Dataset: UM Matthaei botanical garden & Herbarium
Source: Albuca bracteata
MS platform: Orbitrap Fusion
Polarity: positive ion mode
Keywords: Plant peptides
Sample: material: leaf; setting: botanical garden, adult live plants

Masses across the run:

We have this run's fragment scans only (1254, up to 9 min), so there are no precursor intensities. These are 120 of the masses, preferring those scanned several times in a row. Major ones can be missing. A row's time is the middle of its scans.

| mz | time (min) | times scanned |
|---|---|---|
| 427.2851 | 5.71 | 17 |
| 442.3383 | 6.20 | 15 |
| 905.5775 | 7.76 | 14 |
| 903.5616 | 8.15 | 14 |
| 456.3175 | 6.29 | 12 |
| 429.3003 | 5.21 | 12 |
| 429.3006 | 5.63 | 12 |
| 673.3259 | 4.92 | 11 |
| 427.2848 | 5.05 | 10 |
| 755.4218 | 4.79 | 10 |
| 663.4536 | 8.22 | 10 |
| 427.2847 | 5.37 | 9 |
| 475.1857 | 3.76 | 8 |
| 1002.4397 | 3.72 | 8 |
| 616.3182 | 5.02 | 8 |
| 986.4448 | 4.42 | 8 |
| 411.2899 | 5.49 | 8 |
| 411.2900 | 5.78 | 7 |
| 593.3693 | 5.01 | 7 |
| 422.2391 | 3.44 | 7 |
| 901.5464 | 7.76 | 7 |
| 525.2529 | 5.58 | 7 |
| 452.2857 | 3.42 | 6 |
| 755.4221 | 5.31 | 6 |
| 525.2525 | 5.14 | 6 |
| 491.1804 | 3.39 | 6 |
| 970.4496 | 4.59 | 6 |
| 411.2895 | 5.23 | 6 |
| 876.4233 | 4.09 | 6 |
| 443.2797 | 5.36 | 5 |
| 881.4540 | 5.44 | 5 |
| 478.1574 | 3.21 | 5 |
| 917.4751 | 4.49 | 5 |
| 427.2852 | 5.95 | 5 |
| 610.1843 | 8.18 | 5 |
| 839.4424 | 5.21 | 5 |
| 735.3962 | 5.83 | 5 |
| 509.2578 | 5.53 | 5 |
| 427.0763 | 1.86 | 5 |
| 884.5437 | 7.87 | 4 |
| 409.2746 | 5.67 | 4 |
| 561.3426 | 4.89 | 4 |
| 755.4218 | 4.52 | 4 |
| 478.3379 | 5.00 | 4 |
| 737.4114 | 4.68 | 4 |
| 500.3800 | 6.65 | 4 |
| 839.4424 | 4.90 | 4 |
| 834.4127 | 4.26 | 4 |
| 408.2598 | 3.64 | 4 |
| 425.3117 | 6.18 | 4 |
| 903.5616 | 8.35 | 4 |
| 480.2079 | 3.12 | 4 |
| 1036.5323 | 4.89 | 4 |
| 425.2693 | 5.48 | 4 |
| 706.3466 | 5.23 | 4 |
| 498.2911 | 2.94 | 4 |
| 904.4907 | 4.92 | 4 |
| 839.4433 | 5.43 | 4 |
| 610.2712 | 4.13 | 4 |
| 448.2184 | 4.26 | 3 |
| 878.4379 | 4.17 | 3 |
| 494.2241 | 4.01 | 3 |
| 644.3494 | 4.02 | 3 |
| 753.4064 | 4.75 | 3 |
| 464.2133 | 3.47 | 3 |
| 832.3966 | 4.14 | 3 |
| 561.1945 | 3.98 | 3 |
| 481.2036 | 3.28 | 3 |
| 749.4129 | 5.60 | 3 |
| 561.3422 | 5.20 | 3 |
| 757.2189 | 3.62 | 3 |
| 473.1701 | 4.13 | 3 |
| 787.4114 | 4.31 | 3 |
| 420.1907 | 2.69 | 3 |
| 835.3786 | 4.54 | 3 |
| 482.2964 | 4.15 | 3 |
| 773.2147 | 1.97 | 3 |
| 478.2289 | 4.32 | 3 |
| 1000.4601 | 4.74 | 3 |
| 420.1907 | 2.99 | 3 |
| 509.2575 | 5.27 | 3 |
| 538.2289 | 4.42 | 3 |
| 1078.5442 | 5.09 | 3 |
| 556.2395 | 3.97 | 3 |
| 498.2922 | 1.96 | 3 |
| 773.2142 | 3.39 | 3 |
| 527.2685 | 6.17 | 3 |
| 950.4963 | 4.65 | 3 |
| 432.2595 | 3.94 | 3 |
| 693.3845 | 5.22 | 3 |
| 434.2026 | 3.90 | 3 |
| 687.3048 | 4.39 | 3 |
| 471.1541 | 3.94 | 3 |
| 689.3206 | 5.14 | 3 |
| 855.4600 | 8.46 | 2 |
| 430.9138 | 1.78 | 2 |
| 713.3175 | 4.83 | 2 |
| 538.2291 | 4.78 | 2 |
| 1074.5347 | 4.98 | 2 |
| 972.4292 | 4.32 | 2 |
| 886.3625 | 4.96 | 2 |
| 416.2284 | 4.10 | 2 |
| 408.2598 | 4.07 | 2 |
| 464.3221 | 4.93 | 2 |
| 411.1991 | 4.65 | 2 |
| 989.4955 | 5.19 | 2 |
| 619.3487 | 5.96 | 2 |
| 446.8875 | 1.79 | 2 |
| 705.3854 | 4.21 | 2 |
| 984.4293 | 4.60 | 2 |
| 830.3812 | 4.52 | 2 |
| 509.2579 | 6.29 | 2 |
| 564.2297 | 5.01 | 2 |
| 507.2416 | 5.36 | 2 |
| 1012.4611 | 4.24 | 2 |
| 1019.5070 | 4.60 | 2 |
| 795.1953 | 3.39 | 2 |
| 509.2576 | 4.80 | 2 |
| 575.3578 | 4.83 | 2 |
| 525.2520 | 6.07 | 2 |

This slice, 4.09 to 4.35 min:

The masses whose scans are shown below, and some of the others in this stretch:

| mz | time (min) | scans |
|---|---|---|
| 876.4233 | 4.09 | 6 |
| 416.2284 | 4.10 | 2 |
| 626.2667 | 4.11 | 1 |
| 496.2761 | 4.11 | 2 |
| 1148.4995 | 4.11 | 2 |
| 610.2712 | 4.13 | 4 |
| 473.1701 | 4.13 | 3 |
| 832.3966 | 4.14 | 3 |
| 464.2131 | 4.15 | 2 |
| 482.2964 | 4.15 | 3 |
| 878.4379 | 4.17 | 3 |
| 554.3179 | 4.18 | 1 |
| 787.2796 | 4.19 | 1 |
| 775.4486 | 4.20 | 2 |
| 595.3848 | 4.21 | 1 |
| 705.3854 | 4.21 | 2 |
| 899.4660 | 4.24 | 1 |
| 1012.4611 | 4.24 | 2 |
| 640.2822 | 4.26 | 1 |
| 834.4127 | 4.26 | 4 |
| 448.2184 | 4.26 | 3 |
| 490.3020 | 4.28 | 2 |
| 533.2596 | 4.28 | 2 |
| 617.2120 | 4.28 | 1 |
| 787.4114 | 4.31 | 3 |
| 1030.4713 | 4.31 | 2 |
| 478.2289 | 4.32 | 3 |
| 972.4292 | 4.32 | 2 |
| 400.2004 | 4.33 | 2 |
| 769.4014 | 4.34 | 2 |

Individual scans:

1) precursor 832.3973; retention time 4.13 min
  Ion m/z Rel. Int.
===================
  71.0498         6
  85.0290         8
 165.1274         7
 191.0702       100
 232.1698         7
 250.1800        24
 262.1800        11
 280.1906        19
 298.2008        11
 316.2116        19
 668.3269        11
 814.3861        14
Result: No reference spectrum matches. No formula scored well. Precursor loses H2O to 814.3861. By mass alone: 85.0290 C4H5O2+, 71.0498 C4H7O+.

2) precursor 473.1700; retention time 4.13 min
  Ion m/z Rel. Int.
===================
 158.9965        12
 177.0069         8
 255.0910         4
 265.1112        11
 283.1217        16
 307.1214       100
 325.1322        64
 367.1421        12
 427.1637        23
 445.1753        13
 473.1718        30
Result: Reads as metal adduct ion.

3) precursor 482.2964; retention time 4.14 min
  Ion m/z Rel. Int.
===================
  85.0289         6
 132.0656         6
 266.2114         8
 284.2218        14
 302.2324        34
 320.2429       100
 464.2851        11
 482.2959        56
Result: The ion is C22H44NO10+. Likely class: Fatty Acyls.
Annotated peaks:
  85.0289 C4H5O2+
  132.0656 C5H10NO3+
  284.2218 C16H30NO3+
  302.2324 C16H32NO4+
  320.2429 C16H34NO5+
  464.2851 C22H42NO9+ (H2O lost)
  482.2959 C22H44NO10+ precursor

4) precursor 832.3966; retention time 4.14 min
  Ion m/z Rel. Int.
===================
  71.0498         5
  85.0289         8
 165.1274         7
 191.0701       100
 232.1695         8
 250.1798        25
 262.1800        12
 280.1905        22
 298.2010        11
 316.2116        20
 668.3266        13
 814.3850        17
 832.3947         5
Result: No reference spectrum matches. No formula scored well. Precursor loses H2O to 814.3850. By mass alone: 85.0289 C4H5O2+, 71.0498 C4H7O+.

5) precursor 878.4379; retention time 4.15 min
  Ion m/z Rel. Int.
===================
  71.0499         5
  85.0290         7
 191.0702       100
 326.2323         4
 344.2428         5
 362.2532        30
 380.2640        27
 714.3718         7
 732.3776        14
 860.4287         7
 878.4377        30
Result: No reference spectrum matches. No formula scored well. Precursor loses C6H10O4 to 732.3776. By mass alone: 85.0290 C4H5O2+.

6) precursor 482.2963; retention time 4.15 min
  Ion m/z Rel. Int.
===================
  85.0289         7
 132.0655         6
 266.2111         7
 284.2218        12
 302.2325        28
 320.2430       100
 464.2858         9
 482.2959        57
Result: The ion is C22H44NO10+. Likely class: Fatty Acyls.
Annotated peaks:
  85.0289 C4H5O2+
  132.0655 C5H10NO3+
  284.2218 C16H30NO3+
  302.2325 C16H32NO4+
  320.2430 C16H34NO5+
  464.2858 C22H42NO9+ (H2O lost)
  482.2959 C22H44NO10+ precursor

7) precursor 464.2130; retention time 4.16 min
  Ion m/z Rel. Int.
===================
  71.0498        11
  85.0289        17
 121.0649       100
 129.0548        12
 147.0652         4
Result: C20H34NO11+; most likely C20H30O11 as [M+NH4]+. No structure assigned.
Annotated peaks:
  71.0498 C4H7O+
  85.0289 C4H5O2+
  121.0649 C8H9O+
  129.0548 C6H9O3+
  147.0652 C6H11O4+
Candidates for C20H30O11 [M+NH4]+, with the chance of each:
  COc1ccccc1COC1OC(COC2OC(C)C(O)C(O)C2O)C(O)C(O)C1O (in silico) 0.07
  CC1OC(OCC2OC(Oc3ccc(CCO)cc3)C(O)C(O)C2O)C(O)C(O)C1O 0.06
  something else 0.87

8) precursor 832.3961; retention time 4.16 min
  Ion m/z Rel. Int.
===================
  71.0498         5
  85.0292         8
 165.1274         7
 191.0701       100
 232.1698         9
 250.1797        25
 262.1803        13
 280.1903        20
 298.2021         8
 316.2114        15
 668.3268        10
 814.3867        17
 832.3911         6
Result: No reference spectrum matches. No formula scored well. Precursor loses H2O to 814.3867. By mass alone: 165.1274 C11H17O+, 85.0292 C4H5O2+, 71.0498 C4H7O+.

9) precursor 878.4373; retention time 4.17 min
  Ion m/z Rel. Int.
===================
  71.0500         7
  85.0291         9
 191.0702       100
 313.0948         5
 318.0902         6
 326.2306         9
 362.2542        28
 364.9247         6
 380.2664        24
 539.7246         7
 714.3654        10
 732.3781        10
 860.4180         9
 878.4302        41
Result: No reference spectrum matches. No formula scored well. Precursor loses C6H10O4 to 732.3781. By mass alone: 85.0291 C4H5O2+, 71.0500 C4H7O+.

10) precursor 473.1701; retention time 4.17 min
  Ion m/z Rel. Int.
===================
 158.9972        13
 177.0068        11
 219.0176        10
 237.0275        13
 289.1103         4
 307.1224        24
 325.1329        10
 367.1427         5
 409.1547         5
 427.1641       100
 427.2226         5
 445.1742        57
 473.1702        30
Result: Reads as metal adduct ion.

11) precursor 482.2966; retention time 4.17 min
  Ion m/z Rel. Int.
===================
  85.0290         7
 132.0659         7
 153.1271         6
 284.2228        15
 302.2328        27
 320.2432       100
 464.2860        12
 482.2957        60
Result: The ion is C22H44NO10+. Likely class: Fatty Acyls.
Annotated peaks:
  85.0290 C4H5O2+
  132.0659 C5H10NO3+
  153.1271 C10H17O+
  284.2228 C16H30NO3+
  302.2328 C16H32NO4+
  320.2432 C16H34NO5+
  464.2860 C22H42NO9+ (H2O lost)
  482.2957 C22H44NO10+ precursor

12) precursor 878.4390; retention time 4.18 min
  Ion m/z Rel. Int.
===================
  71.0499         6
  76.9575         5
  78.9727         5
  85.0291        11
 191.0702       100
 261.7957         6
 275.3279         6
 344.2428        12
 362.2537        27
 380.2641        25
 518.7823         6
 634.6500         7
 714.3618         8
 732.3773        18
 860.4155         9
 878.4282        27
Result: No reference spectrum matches. No formula scored well. By mass alone: 85.0291 C4H5O2+, 71.0499 C4H7O+.

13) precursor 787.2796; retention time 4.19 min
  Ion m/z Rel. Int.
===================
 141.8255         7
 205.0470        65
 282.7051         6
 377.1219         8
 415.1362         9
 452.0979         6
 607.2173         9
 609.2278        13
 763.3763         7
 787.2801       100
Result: C37H48NaO17+; most likely C37H48O17 as [M+Na]+. No structure assigned. A better scan would help confirm this.
Annotated peaks:
  205.0470 C9H10NaO4+
  415.1362 C20H24NaO8+
  607.2173 C31H36NaO11+
  609.2278 C31H38NaO11+
  787.2801 C37H48NaO17+ precursor

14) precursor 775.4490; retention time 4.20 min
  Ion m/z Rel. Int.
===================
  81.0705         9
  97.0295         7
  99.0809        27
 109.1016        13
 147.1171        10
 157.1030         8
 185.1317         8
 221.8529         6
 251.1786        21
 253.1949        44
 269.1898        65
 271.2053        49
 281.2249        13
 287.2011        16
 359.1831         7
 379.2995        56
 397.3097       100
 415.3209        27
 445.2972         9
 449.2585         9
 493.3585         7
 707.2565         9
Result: C39H67O15+; most likely C39H66O15 as [M+H]+. No structure assigned. Likely class: Steroids and steroid derivatives.
Annotated peaks:
  81.0705 C6H9+
  99.0809 C6H11O+
  109.1016 C8H13+
  147.1171 C11H15+
  185.1317 C14H17+
  251.1786 C19H23+
  253.1949 C19H25+
  269.1898 C19H25O+
  271.2053 C19H27O+
  287.2011 C19H27O2+
  379.2995 C27H39O+
  397.3097 C27H41O2+
  415.3209 C27H43O3+
  445.2972 C27H41O5+

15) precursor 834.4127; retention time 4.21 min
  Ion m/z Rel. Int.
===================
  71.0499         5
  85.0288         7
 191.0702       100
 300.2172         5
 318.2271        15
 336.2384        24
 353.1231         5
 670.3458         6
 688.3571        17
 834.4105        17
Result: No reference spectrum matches. No formula scored well. Precursor loses C6H10O4 to 688.3571. By mass alone: 85.0288 C4H5O2+.

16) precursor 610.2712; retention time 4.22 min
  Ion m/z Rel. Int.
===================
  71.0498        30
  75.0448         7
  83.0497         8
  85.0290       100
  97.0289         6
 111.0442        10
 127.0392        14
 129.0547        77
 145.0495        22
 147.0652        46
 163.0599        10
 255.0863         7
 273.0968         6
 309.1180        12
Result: C26H44NO15+; most likely C26H40O15 as [M+NH4]+. No structure assigned. Likely class: Organooxygen compounds.
Annotated peaks:
  71.0498 C4H7O+
  75.0448 C3H7O2+
  83.0497 C5H7O+
  85.0290 C4H5O2+
  97.0289 C5H5O2+
  111.0442 C6H7O2+
  127.0392 C6H7O3+
  129.0547 C6H9O3+
  145.0495 C6H9O4+
  147.0652 C6H11O4+
  163.0599 C6H11O5+
  255.0863 C12H15O6+
  273.0968 C12H17O7+
  309.1180 C12H21O9+

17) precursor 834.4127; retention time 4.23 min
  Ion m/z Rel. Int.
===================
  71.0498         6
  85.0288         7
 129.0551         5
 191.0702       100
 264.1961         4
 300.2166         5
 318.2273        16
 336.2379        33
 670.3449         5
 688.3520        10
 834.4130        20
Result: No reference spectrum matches. No formula scored well. Precursor loses C6H10O4 to 688.3520. By mass alone: 85.0288 C4H5O2+, 71.0498 C4H7O+.

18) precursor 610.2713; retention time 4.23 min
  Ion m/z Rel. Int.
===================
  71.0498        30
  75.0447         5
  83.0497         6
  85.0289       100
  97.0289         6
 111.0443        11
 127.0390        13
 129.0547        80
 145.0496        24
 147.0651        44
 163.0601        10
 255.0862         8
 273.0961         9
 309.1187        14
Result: C26H44NO15+; most likely C26H40O15 as [M+NH4]+. No structure assigned. Likely class: Organooxygen compounds.
Annotated peaks:
  71.0498 C4H7O+
  75.0447 C3H7O2+
  83.0497 C5H7O+
  85.0289 C4H5O2+
  97.0289 C5H5O2+
  111.0443 C6H7O2+
  127.0390 C6H7O3+
  129.0547 C6H9O3+
  145.0496 C6H9O4+
  147.0651 C6H11O4+
  163.0601 C6H11O5+
  255.0862 C12H15O6+
  273.0961 C12H17O7+
  309.1187 C12H21O9+

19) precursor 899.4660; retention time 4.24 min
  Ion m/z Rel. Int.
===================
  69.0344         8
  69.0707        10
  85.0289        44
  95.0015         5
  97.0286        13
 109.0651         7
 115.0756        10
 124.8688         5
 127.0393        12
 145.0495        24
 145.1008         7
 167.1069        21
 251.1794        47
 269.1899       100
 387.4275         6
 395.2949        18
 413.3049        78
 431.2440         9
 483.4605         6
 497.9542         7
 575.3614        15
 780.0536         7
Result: Ion formula probably C45H71O18+.
Annotated peaks:
  69.0344 C4H5O+
  69.0707 C5H9+
  85.0289 C4H5O2+
  97.0286 C5H5O2+
  109.0651 C7H9O+
  115.0756 C6H11O2+
  127.0393 C6H7O3+
  145.0495 C6H9O4+
  145.1008 C11H13+
  167.1069 C10H15O2+
  251.1794 C19H23+
  269.1899 C19H25O+
  395.2949 C27H39O2+
  413.3049 C27H41O3+
  431.2440 C25H35O6+
  575.3614 C26H55O13+

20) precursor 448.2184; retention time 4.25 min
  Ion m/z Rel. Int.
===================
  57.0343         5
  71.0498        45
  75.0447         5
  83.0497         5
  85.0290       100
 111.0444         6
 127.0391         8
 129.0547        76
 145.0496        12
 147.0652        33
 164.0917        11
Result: [M+NH4]+ of C20H30O10; a weak lead is CC1OC(OC2C(O)C(CO)OC(OCCc3ccccc3)C2O)C(O)C(O)C1O or something close to it. Likely class: Organooxygen compounds.
Annotated peaks:
  57.0343 C3H5O+
  71.0498 C4H7O+
  75.0447 C3H7O2+
  83.0497 C5H7O+
  85.0290 C4H5O2+
  111.0444 C6H7O2+
  127.0391 C6H7O3+
  129.0547 C6H9O3+
  145.0496 C6H9O4+
  147.0652 C6H11O4+
  164.0917 C6H14NO4+

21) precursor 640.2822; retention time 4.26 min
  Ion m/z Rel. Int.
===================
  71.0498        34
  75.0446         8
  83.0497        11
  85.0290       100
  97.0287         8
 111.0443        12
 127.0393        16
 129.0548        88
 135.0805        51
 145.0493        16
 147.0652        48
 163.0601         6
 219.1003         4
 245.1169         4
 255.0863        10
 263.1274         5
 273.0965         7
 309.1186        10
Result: C27H46NO16+; most likely C27H42O16 as [M+NH4]+. No structure assigned. Likely class: Organooxygen compounds.
Annotated peaks:
  71.0498 C4H7O+
  75.0446 C3H7O2+
  83.0497 C5H7O+
  85.0290 C4H5O2+
  97.0287 C5H5O2+
  111.0443 C6H7O2+
  127.0393 C6H7O3+
  129.0548 C6H9O3+
  135.0805 C9H11O+
  145.0493 C6H9O4+
  147.0652 C6H11O4+
  163.0601 C6H11O5+
  245.1169 C15H17O3+
  255.0863 C12H15O6+
  263.1274 C15H19O4+
  273.0965 C12H17O7+
  309.1186 C12H21O9+

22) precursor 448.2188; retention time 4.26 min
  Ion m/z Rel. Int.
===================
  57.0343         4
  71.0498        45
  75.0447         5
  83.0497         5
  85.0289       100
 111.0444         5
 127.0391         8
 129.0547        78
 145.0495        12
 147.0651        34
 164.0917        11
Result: [M+NH4]+ of C20H30O10; a weak lead is CC1OC(OC2C(O)C(CO)OC(OCCc3ccccc3)C2O)C(O)C(O)C1O or something close to it. Likely class: Organooxygen compounds.
Annotated peaks:
  57.0343 C3H5O+
  71.0498 C4H7O+
  75.0447 C3H7O2+
  83.0497 C5H7O+
  85.0289 C4H5O2+
  111.0444 C6H7O2+
  127.0391 C6H7O3+
  129.0547 C6H9O3+
  145.0495 C6H9O4+
  147.0651 C6H11O4+
  164.0917 C6H14NO4+

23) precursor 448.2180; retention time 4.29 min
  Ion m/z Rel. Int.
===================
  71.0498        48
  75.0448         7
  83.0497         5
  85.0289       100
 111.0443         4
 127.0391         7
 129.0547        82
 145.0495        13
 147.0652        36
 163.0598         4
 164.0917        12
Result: [M+NH4]+ of C20H30O10; a weak lead is CC1OC(OC2C(O)C(CO)OC(OCCc3ccccc3)C2O)C(O)C(O)C1O or something close to it. Likely class: Organooxygen compounds.
Annotated peaks:
  71.0498 C4H7O+
  75.0448 C3H7O2+
  83.0497 C5H7O+
  85.0289 C4H5O2+
  111.0443 C6H7O2+
  127.0391 C6H7O3+
  129.0547 C6H9O3+
  145.0495 C6H9O4+
  147.0652 C6H11O4+
  163.0598 C6H11O5+
  164.0917 C6H14NO4+

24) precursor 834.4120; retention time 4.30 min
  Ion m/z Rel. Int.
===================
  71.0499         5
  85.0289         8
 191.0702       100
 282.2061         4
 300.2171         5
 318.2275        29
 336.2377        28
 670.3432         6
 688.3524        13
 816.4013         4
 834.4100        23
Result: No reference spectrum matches. No formula scored well. Precursor loses C6H10O4 to 688.3524. By mass alone: 85.0289 C4H5O2+.

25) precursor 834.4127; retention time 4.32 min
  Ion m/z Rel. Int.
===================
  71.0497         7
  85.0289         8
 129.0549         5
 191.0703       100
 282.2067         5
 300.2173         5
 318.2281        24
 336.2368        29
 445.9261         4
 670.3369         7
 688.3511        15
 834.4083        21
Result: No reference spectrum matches. No formula scored well. By mass alone: 129.0549 C6H9O3+, 85.0289 C4H5O2+, 71.0497 C4H7O+.

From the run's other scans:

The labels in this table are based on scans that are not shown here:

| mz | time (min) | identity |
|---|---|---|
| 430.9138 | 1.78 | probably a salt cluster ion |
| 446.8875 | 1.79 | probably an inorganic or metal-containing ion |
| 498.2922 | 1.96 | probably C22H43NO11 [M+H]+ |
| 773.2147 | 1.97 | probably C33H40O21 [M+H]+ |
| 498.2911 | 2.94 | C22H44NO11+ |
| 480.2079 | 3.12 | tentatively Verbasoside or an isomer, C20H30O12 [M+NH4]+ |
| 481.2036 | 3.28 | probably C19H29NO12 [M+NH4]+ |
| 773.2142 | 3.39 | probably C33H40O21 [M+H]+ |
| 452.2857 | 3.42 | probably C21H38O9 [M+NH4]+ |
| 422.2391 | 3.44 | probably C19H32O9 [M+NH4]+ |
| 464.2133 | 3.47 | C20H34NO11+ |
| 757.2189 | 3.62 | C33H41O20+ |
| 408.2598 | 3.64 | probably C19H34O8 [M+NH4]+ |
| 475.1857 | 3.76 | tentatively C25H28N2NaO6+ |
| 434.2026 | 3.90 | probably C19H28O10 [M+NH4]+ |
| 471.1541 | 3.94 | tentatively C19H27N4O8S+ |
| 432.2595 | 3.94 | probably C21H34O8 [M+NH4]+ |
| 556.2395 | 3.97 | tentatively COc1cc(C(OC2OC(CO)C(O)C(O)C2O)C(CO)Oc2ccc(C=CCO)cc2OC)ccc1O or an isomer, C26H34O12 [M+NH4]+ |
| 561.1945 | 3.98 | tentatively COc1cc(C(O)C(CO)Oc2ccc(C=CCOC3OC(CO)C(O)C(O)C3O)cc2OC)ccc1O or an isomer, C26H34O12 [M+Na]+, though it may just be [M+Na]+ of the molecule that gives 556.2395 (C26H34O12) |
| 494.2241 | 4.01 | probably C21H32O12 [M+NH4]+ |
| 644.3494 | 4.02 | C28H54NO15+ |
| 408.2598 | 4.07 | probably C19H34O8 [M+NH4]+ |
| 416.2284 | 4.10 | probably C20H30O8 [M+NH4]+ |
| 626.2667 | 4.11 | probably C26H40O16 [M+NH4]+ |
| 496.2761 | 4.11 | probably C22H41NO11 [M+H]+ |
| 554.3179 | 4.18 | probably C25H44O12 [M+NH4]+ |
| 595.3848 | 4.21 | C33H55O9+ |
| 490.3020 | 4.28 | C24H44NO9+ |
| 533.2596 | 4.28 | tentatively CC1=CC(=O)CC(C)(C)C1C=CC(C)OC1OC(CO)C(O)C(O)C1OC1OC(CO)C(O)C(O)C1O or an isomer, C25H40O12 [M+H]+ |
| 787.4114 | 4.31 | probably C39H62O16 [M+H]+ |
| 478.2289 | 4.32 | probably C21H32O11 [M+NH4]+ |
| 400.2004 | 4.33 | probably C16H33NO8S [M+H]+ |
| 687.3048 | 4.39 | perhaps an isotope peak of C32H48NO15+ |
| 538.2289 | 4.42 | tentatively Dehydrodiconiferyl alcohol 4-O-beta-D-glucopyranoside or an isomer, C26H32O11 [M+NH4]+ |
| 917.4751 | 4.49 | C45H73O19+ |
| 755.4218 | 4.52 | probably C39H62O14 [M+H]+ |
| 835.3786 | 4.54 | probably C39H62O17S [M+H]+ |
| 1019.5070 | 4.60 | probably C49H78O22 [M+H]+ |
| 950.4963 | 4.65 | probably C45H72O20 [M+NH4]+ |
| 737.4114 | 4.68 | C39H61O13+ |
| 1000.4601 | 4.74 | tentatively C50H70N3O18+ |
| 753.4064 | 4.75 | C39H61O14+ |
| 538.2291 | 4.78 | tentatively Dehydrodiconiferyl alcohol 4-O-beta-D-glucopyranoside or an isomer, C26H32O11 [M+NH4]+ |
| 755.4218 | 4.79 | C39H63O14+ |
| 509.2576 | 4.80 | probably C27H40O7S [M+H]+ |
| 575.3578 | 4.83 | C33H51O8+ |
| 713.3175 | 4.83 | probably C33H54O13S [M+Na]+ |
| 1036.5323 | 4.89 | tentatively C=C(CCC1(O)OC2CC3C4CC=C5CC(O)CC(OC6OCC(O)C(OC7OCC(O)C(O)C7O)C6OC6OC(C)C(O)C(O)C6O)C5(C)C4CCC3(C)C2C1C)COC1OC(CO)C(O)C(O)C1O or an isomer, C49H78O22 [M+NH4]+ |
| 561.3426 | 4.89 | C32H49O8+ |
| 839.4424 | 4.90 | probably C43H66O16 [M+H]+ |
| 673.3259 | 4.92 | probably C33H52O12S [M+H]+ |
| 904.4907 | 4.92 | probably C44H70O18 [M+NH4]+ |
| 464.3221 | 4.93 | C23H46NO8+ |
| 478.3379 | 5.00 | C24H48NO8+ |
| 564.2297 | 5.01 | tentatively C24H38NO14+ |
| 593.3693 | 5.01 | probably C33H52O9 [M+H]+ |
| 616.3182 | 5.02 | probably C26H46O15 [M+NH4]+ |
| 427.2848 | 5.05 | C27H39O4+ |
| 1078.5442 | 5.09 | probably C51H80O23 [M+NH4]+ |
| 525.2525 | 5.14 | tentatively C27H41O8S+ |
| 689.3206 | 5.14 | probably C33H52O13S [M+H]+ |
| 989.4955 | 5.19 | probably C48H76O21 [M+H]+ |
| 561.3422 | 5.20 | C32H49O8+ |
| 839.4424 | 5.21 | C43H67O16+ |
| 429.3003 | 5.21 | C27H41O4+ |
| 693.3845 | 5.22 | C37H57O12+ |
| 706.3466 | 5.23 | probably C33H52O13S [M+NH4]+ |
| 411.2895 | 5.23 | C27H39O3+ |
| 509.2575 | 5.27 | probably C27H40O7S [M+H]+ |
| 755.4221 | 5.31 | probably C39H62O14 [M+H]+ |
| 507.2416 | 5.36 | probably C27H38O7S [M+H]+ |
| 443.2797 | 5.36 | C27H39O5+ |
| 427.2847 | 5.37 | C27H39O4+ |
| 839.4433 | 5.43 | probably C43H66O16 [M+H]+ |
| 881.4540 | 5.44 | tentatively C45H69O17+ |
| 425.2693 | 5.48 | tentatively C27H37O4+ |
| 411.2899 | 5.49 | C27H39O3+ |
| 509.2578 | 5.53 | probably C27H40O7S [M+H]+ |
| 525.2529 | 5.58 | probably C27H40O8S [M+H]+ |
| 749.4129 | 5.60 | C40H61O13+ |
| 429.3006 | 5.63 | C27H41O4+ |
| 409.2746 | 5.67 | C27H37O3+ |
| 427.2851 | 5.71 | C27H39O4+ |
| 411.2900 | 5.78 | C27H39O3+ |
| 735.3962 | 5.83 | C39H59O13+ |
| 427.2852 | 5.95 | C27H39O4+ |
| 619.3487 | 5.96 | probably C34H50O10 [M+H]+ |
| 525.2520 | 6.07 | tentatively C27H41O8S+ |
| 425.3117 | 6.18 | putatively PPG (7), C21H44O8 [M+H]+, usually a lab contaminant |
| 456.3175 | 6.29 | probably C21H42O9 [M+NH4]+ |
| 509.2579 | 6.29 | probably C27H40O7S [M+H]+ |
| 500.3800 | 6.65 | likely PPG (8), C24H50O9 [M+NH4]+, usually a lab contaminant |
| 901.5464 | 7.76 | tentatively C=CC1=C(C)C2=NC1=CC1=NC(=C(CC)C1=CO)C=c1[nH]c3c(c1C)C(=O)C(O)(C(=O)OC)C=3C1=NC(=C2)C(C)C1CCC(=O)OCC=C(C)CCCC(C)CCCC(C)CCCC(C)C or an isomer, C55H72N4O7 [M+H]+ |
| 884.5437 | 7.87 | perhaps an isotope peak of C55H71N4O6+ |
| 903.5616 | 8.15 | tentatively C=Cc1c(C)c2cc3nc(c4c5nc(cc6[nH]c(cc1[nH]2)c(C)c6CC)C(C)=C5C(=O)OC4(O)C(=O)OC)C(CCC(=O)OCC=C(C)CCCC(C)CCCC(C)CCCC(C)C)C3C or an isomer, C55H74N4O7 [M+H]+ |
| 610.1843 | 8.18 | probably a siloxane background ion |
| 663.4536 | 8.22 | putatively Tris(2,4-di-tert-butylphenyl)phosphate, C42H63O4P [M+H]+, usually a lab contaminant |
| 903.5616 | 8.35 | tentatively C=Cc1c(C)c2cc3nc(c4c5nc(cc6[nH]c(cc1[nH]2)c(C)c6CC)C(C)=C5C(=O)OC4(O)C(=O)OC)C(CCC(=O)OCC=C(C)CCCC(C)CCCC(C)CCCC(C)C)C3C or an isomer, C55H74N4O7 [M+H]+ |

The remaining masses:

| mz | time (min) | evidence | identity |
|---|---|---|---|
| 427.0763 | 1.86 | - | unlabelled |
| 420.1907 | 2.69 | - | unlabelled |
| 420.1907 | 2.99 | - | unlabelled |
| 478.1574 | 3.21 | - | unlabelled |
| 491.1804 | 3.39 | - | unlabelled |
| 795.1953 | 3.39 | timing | probably [M+Na]+ of the molecule that gives 773.2142 (C33H40O21) |
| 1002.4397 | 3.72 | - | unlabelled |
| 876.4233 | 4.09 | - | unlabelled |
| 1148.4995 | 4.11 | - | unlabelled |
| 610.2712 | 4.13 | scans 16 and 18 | probably C26H40O15 [M+NH4]+ |
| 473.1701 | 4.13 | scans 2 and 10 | probably a metal adduct ion |
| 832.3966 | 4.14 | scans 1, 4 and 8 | unlabelled |
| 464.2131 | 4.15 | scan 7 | probably C20H30O11 [M+NH4]+ |
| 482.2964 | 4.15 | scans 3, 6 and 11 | C22H44NO10+ |
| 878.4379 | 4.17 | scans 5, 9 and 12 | unlabelled |
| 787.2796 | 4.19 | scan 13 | probably C37H48O17 [M+Na]+ |
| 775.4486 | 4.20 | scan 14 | probably C39H66O15 [M+H]+ |
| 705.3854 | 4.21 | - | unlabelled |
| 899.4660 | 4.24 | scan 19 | tentatively C45H71O18+ |
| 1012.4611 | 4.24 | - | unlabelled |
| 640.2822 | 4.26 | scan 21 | probably C27H42O16 [M+NH4]+ |
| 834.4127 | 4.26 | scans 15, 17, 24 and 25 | unlabelled |
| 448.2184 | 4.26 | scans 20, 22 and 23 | tentatively CC1OC(OC2C(O)C(CO)OC(OCCc3ccccc3)C2O)C(O)C(O)C1O or an isomer, C20H30O10 [M+NH4]+ |
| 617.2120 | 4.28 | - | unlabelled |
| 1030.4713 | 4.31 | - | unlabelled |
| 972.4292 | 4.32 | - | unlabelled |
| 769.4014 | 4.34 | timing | probably [M+H-H2O]+ of the molecule that gives 787.4114 (C39H62O16) |
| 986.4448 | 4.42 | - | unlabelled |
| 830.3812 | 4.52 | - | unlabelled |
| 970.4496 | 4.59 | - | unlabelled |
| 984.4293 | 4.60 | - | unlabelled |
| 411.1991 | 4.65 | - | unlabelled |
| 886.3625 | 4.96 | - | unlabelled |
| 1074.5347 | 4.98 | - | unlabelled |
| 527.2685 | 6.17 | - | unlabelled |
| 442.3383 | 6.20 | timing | probably [M+NH4]+ of the molecule that gives 425.3117 (putatively PPG (7)), usually a lab contaminant |
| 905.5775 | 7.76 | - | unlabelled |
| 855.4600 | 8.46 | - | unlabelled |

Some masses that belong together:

- At 3.39 min, 2 masses probably come from one molecule, C33H40O21: 773.2142 [M+H]+ and 795.1953 [M+Na]+.
- At 4.31 min, 2 masses probably come from one molecule, C39H62O16: 787.4114 [M+H]+ and 769.4014 [M+H-H2O]+.
- At 6.18 min, 2 masses probably come from one molecule, putatively PPG (7) (C21H44O8), usually a lab contaminant: 425.3117 [M+H]+ and 442.3383 [M+NH4]+.